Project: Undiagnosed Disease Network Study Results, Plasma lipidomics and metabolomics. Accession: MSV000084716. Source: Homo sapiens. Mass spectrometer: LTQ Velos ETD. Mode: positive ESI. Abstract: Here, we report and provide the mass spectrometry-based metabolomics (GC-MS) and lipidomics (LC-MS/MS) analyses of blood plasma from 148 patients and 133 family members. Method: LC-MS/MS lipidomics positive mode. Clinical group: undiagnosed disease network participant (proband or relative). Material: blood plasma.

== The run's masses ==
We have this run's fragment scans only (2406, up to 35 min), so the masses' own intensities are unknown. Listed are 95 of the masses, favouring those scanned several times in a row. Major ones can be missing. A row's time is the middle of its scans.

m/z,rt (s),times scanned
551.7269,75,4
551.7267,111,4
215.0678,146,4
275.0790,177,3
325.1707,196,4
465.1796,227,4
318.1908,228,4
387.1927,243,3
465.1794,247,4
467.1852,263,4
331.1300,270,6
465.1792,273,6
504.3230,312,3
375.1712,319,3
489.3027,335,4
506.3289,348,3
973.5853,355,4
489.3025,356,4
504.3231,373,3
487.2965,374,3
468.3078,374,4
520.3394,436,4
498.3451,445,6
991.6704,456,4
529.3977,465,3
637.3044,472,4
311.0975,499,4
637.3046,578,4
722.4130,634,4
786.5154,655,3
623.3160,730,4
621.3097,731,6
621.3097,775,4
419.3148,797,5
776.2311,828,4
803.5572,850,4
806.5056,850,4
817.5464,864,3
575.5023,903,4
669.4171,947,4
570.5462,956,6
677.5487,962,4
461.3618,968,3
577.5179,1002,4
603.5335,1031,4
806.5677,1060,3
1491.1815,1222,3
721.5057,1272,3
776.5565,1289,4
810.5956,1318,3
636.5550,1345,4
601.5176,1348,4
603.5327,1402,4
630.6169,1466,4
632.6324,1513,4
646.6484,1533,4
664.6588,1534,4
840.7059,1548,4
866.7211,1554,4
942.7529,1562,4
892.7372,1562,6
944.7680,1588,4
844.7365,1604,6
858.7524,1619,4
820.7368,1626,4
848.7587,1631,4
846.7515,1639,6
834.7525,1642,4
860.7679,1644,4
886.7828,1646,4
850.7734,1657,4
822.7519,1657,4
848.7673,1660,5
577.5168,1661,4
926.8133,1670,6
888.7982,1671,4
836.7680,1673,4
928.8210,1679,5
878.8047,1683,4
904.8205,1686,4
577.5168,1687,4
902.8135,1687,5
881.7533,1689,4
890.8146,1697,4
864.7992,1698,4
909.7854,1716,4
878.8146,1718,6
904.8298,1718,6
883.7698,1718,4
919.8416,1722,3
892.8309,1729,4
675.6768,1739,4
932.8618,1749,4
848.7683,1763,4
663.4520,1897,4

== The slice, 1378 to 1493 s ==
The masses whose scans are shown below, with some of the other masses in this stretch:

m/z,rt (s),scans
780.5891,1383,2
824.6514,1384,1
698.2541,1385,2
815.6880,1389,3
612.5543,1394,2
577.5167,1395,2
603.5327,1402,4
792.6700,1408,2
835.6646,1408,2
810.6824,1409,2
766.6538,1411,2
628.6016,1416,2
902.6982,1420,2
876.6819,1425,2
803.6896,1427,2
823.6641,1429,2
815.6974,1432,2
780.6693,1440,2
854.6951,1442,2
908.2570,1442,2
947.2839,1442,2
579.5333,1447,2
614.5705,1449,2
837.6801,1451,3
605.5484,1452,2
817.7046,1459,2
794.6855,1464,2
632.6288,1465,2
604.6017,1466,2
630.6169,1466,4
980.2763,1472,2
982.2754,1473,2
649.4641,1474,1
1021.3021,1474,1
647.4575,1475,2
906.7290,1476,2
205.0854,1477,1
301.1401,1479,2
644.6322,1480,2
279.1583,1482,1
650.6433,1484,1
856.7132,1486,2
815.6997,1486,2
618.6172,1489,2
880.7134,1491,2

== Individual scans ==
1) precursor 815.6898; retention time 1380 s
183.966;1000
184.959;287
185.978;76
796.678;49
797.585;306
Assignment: Ion formula probably C47H94N2O6P+. What was isolated is the M+2 isotope of that ion.

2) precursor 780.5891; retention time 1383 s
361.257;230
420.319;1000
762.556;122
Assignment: Ion formula probably C45H83NO7P+. A better scan would help confirm this.

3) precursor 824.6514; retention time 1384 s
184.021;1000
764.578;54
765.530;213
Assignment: Ion formula probably C48H91NO7P+. Some main peaks are unassigned, so the spectrum may be mixed.

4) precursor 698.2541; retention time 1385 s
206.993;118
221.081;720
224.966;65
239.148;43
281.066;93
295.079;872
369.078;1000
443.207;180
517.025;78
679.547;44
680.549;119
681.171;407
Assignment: Reads as siloxane background ion. A better scan would help confirm this. Estimated probability 0.93.

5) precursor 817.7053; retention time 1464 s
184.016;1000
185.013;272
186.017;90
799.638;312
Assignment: Ion formula probably C47H96N2O6P+. What was isolated is the M+2 isotope of that ion. Estimated probability 0.58.

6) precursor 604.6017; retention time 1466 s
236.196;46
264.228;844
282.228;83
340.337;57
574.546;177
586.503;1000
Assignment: Ion formula probably C40H78NO2+. A better scan would help confirm this. Some main peaks are unassigned, so the spectrum may be mixed.

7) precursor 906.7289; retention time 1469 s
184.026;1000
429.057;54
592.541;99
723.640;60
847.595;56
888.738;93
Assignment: Ion formula probably C54H101NO7P+. A better scan would help confirm this. Some main peaks are unassigned, so the spectrum may be mixed.

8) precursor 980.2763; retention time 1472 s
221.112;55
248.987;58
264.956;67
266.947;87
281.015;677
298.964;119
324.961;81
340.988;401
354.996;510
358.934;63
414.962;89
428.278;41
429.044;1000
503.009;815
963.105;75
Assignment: Ion C45H51NNaO22+, likely [M+Na]+ of C45H51NO22; structure open. A better scan would help confirm this. Estimated probability 0.84.

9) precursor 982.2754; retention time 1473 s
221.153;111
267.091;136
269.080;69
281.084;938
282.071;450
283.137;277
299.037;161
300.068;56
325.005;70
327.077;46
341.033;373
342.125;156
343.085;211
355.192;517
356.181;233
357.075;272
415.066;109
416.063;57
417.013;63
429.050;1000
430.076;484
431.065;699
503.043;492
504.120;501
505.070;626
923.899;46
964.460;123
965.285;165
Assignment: Ion formula probably C43H52NO25+. A better scan would help confirm this. Estimated probability 0.61.

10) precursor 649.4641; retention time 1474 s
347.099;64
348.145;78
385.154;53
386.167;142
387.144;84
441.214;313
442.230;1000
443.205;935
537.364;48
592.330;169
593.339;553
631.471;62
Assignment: Ion formula probably C42H64O3P+. What was isolated is the M+2 isotope of that ion.

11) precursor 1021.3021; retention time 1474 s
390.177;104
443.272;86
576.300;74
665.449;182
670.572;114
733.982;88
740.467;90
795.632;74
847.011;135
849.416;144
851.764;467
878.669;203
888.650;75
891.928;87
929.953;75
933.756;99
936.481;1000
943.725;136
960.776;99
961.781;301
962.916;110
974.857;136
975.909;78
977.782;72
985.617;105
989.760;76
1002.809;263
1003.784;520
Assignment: Ion formula probably C47H54N2NaO22+. This ion alone may not settle the call. Some main peaks are unassigned, so the spectrum may be mixed.

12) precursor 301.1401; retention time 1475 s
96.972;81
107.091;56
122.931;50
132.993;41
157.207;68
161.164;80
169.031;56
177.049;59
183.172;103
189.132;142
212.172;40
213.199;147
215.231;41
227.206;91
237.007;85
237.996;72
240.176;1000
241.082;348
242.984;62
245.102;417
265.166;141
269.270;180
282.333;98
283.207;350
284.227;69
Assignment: Ion formula probably C16H22NaO4+.

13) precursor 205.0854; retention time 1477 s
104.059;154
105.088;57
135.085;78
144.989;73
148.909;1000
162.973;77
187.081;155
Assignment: Ion formula probably C12H13O3+. A better scan would help confirm this. Some main peaks are unassigned, so the spectrum may be mixed.

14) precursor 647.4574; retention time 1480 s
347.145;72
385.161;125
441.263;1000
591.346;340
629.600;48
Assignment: Ion formula C42H64O3P+; adduct and structure open. A better scan would help confirm this. Some main peaks are unassigned, so the spectrum may be mixed.

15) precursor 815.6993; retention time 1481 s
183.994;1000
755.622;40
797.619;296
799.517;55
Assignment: Ion formula probably C47H96N2O6P+.

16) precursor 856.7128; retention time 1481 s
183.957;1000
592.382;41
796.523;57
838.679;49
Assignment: Ion formula probably C50H99NO7P+. A better scan would help confirm this. Some main peaks are unassigned, so the spectrum may be mixed.

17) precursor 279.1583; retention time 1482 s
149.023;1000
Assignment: Ion C16H23O4+, likely [M+H]+ of C16H22O4; structure open. Estimated probability 0.78. Likely class: Benzene and substituted derivatives.
Candidates for C16H22O4 [M+H]+, with the chance of each: Dibutyl phthalate, CCCCOC(=O)c1ccccc1C(=O)OCCCC (0.27); Diisobutyl phthalate, CC(C)COC(=O)c1ccccc1C(=O)OCC(C)C (0.07); Octyl hydrogen phthalate, CCCCCCCCOC(=O)c1ccccc1C(=O)O (0.07); something else (0.59)

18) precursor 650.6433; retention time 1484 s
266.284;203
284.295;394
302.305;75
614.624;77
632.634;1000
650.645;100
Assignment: Precursor loses H2O to 632.634. A weak lead: Cer 42:1;O2, C42H83NO3, [M+H]+. Estimated probability 0.67.

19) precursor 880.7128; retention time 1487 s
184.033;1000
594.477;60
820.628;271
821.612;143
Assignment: Ion formula probably C52H99NO7P+. A better scan would help confirm this.

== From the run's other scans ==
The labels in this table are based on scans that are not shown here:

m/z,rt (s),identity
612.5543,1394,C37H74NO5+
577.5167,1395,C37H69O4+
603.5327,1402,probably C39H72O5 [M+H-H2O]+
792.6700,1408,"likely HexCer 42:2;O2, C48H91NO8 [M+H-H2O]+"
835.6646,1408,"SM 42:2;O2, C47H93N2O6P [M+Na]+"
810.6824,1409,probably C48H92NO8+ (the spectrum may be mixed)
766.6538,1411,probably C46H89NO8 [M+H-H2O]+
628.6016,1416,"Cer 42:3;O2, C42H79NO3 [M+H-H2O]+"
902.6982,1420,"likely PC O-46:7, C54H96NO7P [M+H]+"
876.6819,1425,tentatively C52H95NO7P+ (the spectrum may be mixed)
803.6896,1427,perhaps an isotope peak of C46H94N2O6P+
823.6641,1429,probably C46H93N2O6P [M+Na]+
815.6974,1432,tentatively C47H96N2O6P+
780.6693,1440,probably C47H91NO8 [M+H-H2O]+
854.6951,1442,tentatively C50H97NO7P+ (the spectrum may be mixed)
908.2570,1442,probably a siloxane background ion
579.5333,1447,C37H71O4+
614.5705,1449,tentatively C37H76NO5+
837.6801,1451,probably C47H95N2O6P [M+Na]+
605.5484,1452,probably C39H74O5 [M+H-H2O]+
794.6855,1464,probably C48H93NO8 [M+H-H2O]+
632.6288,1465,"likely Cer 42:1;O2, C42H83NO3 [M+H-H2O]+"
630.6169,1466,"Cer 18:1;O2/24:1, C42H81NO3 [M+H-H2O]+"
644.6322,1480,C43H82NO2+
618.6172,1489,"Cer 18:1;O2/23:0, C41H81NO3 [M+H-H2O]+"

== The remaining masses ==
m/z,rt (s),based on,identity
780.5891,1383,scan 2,tentatively C45H83NO7P+
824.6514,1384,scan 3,tentatively C48H91NO7P+ (the spectrum may be mixed)
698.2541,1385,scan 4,probably a siloxane background ion
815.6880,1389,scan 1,perhaps an isotope peak of C47H94N2O6P+
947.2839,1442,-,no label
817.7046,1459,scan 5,perhaps an isotope peak of C47H96N2O6P+
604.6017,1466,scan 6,tentatively C40H78NO2+ (the spectrum may be mixed)
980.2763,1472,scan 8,probably C45H51NO22 [M+Na]+
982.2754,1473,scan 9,tentatively C43H52NO25+
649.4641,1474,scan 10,perhaps an isotope peak of C42H64O3P+
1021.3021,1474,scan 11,tentatively C47H54N2NaO22+ (the spectrum may be mixed)
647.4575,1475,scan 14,probably C42H64O3P+ (the spectrum may be mixed)
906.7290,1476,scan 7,tentatively C54H101NO7P+ (the spectrum may be mixed)
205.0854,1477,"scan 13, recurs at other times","tentatively C12H13O3+ (the spectrum may be mixed) (perhaps background, or a peak's tail)"
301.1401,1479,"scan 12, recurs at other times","tentatively C16H22NaO4+ (perhaps background, or a peak's tail)"
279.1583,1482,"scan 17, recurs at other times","probably C16H22O4 [M+H]+ (perhaps background, or a peak's tail)"
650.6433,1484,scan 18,"tentatively Cer 42:1;O2, C42H83NO3 [M+H]+"
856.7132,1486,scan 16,tentatively C50H99NO7P+ (the spectrum may be mixed)
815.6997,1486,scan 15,tentatively C47H96N2O6P+
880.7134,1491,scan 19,tentatively C52H99NO7P+